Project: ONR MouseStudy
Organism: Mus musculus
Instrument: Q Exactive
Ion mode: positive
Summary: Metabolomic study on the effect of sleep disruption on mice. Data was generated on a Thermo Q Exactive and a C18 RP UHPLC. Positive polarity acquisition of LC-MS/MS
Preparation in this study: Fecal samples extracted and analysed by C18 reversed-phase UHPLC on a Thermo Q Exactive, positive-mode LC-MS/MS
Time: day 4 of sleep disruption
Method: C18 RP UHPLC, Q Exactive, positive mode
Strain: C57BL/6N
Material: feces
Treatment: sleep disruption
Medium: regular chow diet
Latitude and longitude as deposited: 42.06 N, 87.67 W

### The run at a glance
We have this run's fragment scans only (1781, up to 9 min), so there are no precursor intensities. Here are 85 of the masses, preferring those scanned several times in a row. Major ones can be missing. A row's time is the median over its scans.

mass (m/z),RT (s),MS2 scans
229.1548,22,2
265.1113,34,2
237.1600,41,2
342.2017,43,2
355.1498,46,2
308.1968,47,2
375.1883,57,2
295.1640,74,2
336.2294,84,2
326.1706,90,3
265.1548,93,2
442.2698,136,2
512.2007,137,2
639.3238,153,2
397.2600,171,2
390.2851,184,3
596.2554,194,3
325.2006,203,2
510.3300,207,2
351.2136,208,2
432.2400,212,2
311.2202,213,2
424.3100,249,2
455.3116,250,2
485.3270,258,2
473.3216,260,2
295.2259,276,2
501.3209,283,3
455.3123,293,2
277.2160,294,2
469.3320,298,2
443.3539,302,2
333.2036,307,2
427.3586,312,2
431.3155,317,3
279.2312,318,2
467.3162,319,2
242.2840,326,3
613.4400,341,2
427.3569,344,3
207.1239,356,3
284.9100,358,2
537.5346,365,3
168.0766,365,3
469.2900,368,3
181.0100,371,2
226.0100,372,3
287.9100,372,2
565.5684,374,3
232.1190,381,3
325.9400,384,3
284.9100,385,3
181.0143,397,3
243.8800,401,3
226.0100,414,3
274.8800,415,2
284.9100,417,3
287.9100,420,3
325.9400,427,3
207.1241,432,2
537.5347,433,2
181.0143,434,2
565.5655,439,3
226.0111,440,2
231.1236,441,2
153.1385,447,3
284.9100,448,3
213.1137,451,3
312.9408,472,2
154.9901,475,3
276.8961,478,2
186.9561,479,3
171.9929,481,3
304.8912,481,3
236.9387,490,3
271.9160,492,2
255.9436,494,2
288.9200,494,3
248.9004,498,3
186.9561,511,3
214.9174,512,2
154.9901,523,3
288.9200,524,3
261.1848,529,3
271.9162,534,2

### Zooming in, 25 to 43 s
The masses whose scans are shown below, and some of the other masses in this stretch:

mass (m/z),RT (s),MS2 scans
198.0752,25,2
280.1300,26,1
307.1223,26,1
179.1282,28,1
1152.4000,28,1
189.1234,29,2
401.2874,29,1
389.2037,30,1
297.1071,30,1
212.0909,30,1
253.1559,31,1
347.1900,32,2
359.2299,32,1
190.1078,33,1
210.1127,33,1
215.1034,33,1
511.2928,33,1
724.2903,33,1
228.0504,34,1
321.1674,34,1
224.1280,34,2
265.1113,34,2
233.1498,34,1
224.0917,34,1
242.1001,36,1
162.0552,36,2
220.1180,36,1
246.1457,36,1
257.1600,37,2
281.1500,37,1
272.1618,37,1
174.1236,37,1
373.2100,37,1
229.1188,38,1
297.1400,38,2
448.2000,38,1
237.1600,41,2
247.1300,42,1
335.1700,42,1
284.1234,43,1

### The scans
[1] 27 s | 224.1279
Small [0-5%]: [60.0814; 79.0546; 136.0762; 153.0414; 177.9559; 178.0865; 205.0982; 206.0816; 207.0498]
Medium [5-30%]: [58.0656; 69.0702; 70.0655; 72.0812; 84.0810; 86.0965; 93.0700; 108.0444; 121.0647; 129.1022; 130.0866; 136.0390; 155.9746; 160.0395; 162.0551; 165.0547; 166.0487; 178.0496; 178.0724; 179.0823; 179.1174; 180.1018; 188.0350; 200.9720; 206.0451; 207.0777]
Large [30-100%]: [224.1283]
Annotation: Tentative composition C12H18NO3+.
Annotated peaks:
  58.0656: C3H8N+
  60.0814: C3H10N+
  69.0702: C5H9+
  70.0655: C4H8N+
  72.0812: C4H10N+
  79.0546: C6H7+
  84.0810: C5H10N+
  86.0965: C5H12N+
  93.0700: C7H9+
  108.0444: C6H6NO+
  121.0647: C8H9O+
  130.0866: C6H12NO2+
  136.0390: C7H6NO2+
  136.0762: C8H10NO+
  153.0414: C7H7NO3+•
  162.0551: C9H8NO2+
  165.0547: C9H9O3+
  178.0865: C10H12NO2+
  180.1018: C10H14NO2+
  224.1283: precursor

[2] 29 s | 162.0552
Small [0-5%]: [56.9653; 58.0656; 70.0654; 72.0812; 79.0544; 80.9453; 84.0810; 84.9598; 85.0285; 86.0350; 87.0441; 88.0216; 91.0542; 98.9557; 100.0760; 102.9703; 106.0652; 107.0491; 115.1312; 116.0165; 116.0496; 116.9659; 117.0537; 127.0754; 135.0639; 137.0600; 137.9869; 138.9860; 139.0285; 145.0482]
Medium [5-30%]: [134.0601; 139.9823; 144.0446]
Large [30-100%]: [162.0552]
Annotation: Ion C9H8NO2+, likely [M+H]+ of C9H7NO2; structure open.
Chance of each structure for C9H7NO2 [M+H]+:
  2,4-Quinolinediol, Oc1cc(O)c2ccccc2n1 0.13
  2,3-dihydroisoquinoline-1,4-dione, O=C1CNC(=O)c2ccccc21 0.04
  quinoline-2,6-diol, Oc1ccc2nc(O)ccc2c1 0.03
  1,2-dihydroisoquinoline-3,4-dione, O=C1NCc2ccccc2C1=O 0.03
  something else 0.77
Annotated peaks:
  79.0544: C6H7+
  85.0285: C4H5O2+
  91.0542: C7H7+
  106.0652: C7H8N+
  107.0491: C7H7O+
  116.0496: C8H6N+
  134.0601: C8H8NO+
  144.0446: C9H6NO+
  162.0552: precursor

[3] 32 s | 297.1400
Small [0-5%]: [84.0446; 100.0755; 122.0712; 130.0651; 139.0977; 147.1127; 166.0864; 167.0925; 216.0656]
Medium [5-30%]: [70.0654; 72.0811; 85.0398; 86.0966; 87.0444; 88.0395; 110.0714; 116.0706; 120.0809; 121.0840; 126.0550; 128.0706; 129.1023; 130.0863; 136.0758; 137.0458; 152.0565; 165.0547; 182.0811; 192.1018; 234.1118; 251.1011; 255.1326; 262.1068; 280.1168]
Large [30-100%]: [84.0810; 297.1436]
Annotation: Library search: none. Tentative formulas, best first: C13H21N4O2S+, score 0.12. Small ions: 130.0651 C9H8N+, 120.0809 C8H10N+, 116.0706 C5H10NO2+, 88.0395 C3H6NO2+, 87.0444 C4H7O2+, 86.0966 C5H12N+, 85.0398 C3H5N2O+, 84.0810 C5H10N+, 84.0446 C4H6NO+, 72.0811 C4H10N+, 70.0654 C4H8N+. Often a marker: 120.0809 (phenylalanine immonium), 86.0966 (leucine or isoleucine immonium), 84.0810 (lysine or pipecolate immonium); isomers are possible.

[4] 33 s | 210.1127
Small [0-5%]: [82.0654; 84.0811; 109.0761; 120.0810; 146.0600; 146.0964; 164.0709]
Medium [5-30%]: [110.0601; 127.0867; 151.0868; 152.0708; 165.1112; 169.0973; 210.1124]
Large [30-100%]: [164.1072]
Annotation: Ion C11H16NO3+, likely [M+H]+ of C11H15NO3; structure open.
Annotated peaks:
  110.0601: C6H8NO+
  152.0708: C8H10NO2+
  164.1072: C10H14NO+
  210.1124: precursor

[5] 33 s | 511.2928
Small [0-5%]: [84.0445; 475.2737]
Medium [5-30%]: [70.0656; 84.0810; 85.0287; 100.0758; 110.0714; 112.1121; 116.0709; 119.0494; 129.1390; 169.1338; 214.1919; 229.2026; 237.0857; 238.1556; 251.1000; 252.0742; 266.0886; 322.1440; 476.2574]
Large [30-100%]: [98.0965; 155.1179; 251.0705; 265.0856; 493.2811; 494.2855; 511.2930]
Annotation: Ion C28H39N4O5+, likely [M+H]+ of C28H38N4O5; structure open.
Annotated peaks:
  70.0656: C4H8N+
  84.0810: C5H10N+
  85.0287: C4H5O2+
  98.0965: C6H12N+
  100.0758: C5H10NO+
  110.0714: C5H8N3+
  112.1121: C7H14N+
  116.0709: C5H10NO2+
  119.0494: C8H7O+
  129.1390: C7H17N2+
  155.1179: C8H15N2O+
  169.1338: C9H17N2O+
  214.1919: C11H24N3O+
  229.2026: C11H25N4O+
  237.0857: C11H13N2O4+
  238.1556: C12H20N3O2+
  251.0705: C16H11O3+
  265.0856: C17H13O3+
  322.1440: C20H20NO3+
  476.2574: C28H34N3O4+
  493.2811: C28H37N4O4+
  511.2930: precursor

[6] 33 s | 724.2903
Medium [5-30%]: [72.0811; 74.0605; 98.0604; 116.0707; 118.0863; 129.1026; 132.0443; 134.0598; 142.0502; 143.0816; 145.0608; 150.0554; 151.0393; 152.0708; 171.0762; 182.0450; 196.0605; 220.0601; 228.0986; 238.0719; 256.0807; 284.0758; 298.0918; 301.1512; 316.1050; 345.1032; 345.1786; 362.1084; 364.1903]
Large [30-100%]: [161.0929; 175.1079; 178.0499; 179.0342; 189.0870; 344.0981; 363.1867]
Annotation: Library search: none. No formula scored well. Small ions: 142.0502 C6H8NO3+, 118.0863 C5H12NO2+, 116.0707 C5H10NO2+, 74.0605 C3H8NO+, 72.0811 C4H10N+.

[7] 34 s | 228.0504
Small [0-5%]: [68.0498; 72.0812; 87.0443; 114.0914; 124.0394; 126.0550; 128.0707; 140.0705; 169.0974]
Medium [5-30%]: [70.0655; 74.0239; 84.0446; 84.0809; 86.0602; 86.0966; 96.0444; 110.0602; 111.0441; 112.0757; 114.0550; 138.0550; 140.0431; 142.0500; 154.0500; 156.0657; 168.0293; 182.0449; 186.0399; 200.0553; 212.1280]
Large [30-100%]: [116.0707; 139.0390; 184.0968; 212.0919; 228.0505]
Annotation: Ion C9H10NO6+, likely [M+H]+ of C9H9NO6; structure open.

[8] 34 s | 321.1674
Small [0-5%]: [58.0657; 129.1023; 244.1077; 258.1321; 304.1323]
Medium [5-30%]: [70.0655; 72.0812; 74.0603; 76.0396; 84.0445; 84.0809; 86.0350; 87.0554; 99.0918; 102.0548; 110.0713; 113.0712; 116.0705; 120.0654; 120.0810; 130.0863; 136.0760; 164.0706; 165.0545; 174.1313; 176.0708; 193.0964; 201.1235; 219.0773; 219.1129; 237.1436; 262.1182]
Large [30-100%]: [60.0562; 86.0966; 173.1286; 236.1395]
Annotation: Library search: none. Tentative formulas, best first: C14H21N6O3+, score 0.10. Small ions: 120.0810 C8H10N+, 120.0654 C4H10NO3+, 116.0705 C5H10NO2+, 113.0712 C5H9N2O+, 102.0548 C4H8NO2+, 99.0918 C5H11N2+, 87.0554 C3H7N2O+, 86.0966 C5H12N+, 84.0809 C5H10N+, 84.0445 C4H6NO+, 76.0396 C2H6NO2+, 74.0603 C3H8NO+, 72.0812 C4H10N+, 70.0655 C4H8N+. Often a marker: 86.0966 (leucine or isoleucine immonium), 84.0809 (lysine or pipecolate immonium), 70.0655 (proline immonium); isomers are possible.

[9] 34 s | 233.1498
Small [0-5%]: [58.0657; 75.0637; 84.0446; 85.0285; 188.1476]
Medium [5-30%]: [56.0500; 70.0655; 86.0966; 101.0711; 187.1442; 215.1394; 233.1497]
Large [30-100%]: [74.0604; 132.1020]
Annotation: Ion C10H21N2O4+, likely [M+H]+ of C10H20N2O4; structure open. Class: Carboxylic acids and derivatives.
Annotated peaks:
  56.0500: C3H6N+
  70.0655: C4H8N+
  74.0604: C3H8NO+
  86.0966: C5H12N+
  101.0711: C4H9N2O+
  132.1020: C6H14NO2+
  187.1442: C9H19N2O2+
  215.1394: C10H19N2O3+
  233.1497: precursor

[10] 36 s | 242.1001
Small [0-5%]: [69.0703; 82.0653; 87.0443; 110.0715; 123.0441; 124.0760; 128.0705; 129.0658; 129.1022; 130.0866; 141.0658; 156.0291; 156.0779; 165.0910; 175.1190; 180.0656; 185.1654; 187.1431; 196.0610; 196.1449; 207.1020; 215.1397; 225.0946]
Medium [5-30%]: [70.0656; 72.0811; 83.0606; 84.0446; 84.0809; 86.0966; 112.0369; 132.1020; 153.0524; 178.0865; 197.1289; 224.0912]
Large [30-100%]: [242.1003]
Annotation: Composition C9H17NNaO5+; not identified further.
Annotated peaks:
  69.0703: C5H9+
  70.0656: C4H8N+
  72.0811: C4H10N+
  82.0653: C5H8N+
  84.0446: C4H6NO+
  84.0809: C5H10N+
  86.0966: C5H12N+
  87.0443: C4H7O2+
  112.0369: C3H7NNaO2+
  123.0441: C7H7O2+
  124.0760: C7H10NO+
  128.0705: C6H10NO2+
  130.0866: C6H12NO2+
  132.1020: C6H14NO2+
  153.0524: C6H10NaO3+
  242.1003: precursor

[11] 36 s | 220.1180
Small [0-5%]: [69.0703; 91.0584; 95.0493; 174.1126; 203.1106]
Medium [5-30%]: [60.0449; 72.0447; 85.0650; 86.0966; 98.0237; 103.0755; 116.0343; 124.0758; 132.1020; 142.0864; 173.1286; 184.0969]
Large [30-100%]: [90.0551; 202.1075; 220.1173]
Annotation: Neutral formula C9H17NO5 ([M+H]+); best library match pantothenic acid, SMILES CC(C)(CO)C(O)C(O)=NCCC(=O)O.
Annotated peaks:
  69.0703: C5H9+
  72.0447: C3H6NO+
  85.0650: C5H9O+
  86.0966: C5H12N+
  90.0551: C3H8NO2+
  95.0493: C6H7O+
  98.0237: C4H4NO2+
  103.0755: C5H11O2+ (*C(O)C(C)(C)CO)
  116.0343: C4H6NO3+ (*C(O)=NCCC(=O)O)
  124.0758: C7H10NO+
  142.0864: C7H12NO2+
  174.1126: C8H16NO3+
  184.0969: C9H14NO3+
  202.1075: C9H16NO4+
  220.1173: precursor

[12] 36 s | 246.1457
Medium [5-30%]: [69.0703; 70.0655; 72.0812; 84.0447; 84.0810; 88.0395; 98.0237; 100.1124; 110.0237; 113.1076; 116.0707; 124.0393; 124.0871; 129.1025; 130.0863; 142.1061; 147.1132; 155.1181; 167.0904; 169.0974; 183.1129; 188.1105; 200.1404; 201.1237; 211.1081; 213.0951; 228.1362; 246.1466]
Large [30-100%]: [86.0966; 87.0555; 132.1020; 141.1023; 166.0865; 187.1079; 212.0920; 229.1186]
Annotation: [M+H]+ of C10H19N3O4; a weak lead is Asn-Leu, CC(C)CC(NC(=O)C(N)CC(N)=O)C(=O)O or something close to it.
Chance of each structure for C10H19N3O4 [M+H]+:
  Asn-Leu, CC(C)CC(NC(=O)C(N)CC(N)=O)C(=O)O 0.40
  Asparaginyl-Isoleucine, CCC(C)C(NC(=O)C(N)CC(N)=O)C(=O)O 0.05
  something else 0.55
Annotated peaks:
  69.0703: C5H9+
  70.0655: C4H8N+
  72.0812: C4H10N+
  84.0447: C4H6NO+
  84.0810: C5H10N+
  86.0966: C5H12N+
  87.0555: C3H7N2O+
  88.0395: C3H6NO2+
  98.0237: C4H4NO2+
  100.1124: C6H14N+
  110.0237: C5H4NO2+
  113.1076: C6H13N2+
  116.0707: C5H10NO2+
  124.0393: C6H6NO2+
  124.0871: C6H10N3+
  129.1025: C6H13N2O+
  130.0863: C6H12NO2+
  132.1020: C6H14NO2+
  141.1023: C7H13N2O+
  147.1132: C6H15N2O2+
  155.1181: C8H15N2O+
  166.0865: C9H12NO2+
  169.0974: C8H13N2O2+
  183.1129: C9H15N2O2+
  187.1079: C8H15N2O3+
  200.1404: C9H18N3O2+
  201.1237: C9H17N2O3+
  211.1081: C10H15N2O3+
  229.1186: C10H17N2O4+
  246.1466: precursor

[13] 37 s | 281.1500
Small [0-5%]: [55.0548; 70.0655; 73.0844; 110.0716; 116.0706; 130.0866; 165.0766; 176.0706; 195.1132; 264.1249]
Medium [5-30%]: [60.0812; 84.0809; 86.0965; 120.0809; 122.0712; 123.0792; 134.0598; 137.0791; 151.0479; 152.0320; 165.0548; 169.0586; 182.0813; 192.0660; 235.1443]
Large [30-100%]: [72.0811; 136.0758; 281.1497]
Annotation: [M+H]+ of C14H20N2O4; probably Val-Tyr, CC(C)C(N)C(=O)NC(Cc1ccc(O)cc1)C(=O)O or a near isomer.
Annotated peaks:
  55.0548: C4H7+
  60.0812: C3H10N+
  70.0655: C4H8N+
  72.0811: C4H10N+
  84.0809: C5H10N+
  86.0965: C5H12N+
  116.0706: C5H10NO2+
  120.0809: C8H10N+
  134.0598: C8H8NO+
  136.0758: C8H10NO+
  165.0548: C9H9O3+
  182.0813: C9H12NO3+
  192.0660: C10H10NO3+
  195.1132: C10H15N2O2+
  235.1443: C13H19N2O2+
  281.1497: precursor

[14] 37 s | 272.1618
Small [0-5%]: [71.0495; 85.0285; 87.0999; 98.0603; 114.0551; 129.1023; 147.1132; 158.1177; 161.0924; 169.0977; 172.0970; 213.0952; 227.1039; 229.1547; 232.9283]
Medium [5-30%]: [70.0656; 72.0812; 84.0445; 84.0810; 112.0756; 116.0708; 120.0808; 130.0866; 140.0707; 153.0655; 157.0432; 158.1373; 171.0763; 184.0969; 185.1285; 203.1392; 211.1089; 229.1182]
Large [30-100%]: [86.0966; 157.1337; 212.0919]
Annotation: Tentative composition C12H22N3O4+. Another ion of the same compound would help confirm this.
Annotated peaks:
  70.0656: C4H8N+
  71.0495: C4H7O+
  72.0812: C4H10N+
  84.0445: C4H6NO+
  84.0810: C5H10N+
  86.0966: C5H12N+
  112.0756: C6H10NO+
  116.0708: C5H10NO2+
  120.0808: C8H10N+
  129.1023: C6H13N2O+
  130.0866: C6H12NO2+
  140.0707: C7H10NO2+
  153.0655: C7H9N2O2+
  157.1337: C8H17N2O+
  158.1177: C8H16NO2+
  169.0977: C8H13N2O2+
  171.0763: C7H11N2O3+
  184.0969: C9H14NO3+
  185.1285: C9H17N2O2+
  203.1392: C9H19N2O3+
  211.1089: C10H15N2O3+
  212.0919: C10H14NO4+
  227.1039: C10H15N2O4+
  229.1182: C10H17N2O4+

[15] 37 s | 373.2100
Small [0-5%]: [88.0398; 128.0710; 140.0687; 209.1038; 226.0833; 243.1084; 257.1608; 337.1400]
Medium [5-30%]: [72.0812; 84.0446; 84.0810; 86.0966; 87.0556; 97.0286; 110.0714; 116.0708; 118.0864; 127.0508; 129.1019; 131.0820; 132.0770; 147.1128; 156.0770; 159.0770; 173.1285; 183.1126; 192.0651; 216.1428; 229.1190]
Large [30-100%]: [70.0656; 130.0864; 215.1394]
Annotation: Tentative composition C16H29N4O6+.
Annotated peaks:
  70.0656: C4H8N+
  72.0812: C4H10N+
  84.0446: C4H6NO+
  84.0810: C5H10N+
  86.0966: C5H12N+
  87.0556: C3H7N2O+
  97.0286: C5H5O2+
  110.0714: C5H8N3+
  116.0708: C5H10NO2+
  118.0864: C5H12NO2+
  127.0508: C5H7N2O2+
  129.1019: C6H13N2O+
  130.0864: C6H12NO2+
  131.0820: C5H11N2O2+
  132.0770: C4H10N3O2+
  147.1128: C6H15N2O2+
  156.0770: C6H10N3O2+
  159.0770: C6H11N2O3+
  173.1285: C8H17N2O2+
  183.1126: C9H15N2O2+
  192.0651: C10H10NO3+
  215.1394: C10H19N2O3+
  229.1190: C10H17N2O4+

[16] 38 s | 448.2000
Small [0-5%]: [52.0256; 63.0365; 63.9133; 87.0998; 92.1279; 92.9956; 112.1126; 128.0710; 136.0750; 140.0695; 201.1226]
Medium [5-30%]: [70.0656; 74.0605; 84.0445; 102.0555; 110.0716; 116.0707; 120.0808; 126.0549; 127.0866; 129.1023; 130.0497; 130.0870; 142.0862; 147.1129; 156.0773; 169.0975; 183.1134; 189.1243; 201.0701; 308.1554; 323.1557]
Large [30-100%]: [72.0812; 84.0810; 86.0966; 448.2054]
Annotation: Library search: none. No formula scored well. Small ions: 130.0870 C6H12NO2+, 130.0497 C5H8NO3+, 120.0808 C8H10N+, 116.0707 C5H10NO2+, 112.1126 C7H14N+, 102.0555 C4H8NO2+, 86.0966 C5H12N+, 84.0810 C5H10N+, 84.0445 C4H6NO+, 74.0605 C3H8NO+, 72.0812 C4H10N+, 70.0656 C4H8N+. Often a marker: 120.0808 (phenylalanine immonium), 86.0966 (leucine or isoleucine immonium), 84.0810 (lysine or pipecolate immonium); isomers are possible.

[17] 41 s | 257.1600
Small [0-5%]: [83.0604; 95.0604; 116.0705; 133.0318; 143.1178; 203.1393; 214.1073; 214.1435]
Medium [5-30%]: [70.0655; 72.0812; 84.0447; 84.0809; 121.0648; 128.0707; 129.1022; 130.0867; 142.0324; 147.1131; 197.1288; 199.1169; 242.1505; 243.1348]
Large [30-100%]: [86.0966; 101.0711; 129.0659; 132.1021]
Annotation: Ion C11H21N4O3+, likely [M+H]+ of C11H20N4O3; structure open. This scan alone may not settle the call.
Chance of each structure for C11H20N4O3 [M+H]+:
  N=C(N)NCCCCC(=O)N1CCCC1C(=O)O (in silico) 0.12
  something else 0.88
Annotated peaks:
  70.0655: C4H8N+
  72.0812: C4H10N+
  83.0604: C4H7N2+
  84.0447: C4H6NO+
  84.0809: C5H10N+
  86.0966: C5H12N+
  101.0711: C4H9N2O+
  121.0648: C8H9O+
  128.0707: C6H10NO2+
  129.0659: C5H9N2O2+
  129.1022: C6H13N2O+
  130.0867: C6H12NO2+
  132.1021: C6H14NO2+
  143.1178: C7H15N2O+
  147.1131: C6H15N2O2+
  197.1288: C10H17N2O2+
  203.1393: C9H19N2O3+

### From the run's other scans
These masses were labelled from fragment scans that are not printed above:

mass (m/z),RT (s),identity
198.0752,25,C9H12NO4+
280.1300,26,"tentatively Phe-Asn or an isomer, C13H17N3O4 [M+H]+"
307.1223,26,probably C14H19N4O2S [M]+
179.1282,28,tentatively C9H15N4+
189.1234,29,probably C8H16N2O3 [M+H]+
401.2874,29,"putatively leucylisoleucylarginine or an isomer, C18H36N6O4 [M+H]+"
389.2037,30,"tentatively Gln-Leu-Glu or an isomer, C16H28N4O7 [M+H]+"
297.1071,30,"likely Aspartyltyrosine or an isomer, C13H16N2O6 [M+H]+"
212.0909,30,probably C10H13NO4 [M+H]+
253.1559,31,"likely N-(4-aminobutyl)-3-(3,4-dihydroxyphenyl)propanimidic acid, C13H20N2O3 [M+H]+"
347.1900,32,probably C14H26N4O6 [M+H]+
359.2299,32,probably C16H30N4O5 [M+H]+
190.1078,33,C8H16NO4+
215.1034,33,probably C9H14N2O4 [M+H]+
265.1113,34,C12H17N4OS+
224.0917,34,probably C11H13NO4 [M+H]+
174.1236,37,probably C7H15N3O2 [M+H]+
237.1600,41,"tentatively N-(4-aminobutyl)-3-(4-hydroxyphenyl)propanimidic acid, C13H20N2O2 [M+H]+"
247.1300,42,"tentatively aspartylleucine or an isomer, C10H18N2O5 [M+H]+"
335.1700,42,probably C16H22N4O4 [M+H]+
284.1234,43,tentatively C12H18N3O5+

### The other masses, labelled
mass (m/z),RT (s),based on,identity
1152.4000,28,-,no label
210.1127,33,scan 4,probably C11H15NO3 [M+H]+
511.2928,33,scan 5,probably C28H38N4O5 [M+H]+
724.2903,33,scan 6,no label
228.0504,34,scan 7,probably C9H9NO6 [M+H]+
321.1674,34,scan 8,no label
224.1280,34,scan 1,tentatively C12H18NO3+
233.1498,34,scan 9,probably C10H20N2O4 [M+H]+
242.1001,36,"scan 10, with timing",probably [M+Na]+ of the molecule that gives 220.1180 (putatively pantothenic acid)
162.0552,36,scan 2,probably C9H7NO2 [M+H]+
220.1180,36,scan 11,"putatively pantothenic acid, C9H17NO5 [M+H]+"
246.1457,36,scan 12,"tentatively Asn-Leu or an isomer, C10H19N3O4 [M+H]+"
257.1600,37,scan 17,probably C11H20N4O3 [M+H]+
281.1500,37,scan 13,"likely Val-Tyr or an isomer, C14H20N2O4 [M+H]+"
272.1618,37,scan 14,tentatively C12H22N3O4+
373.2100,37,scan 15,tentatively C16H29N4O6+
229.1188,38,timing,probably [M+H-NH3]+ of the molecule that gives 246.1457 (tentatively Asn-Leu or an isomer)
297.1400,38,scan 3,no label
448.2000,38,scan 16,no label

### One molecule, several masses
- At 36 s, 2 masses probably come from one molecule, putatively pantothenic acid (C9H17NO5): 220.1180 [M+H]+ and 242.1001 [M+Na]+.
- At 36 s, 2 masses probably come from one molecule, tentatively Asn-Leu or an isomer (C10H19N3O4): 246.1457 [M+H]+ and 229.1188 [M+H-NH3]+.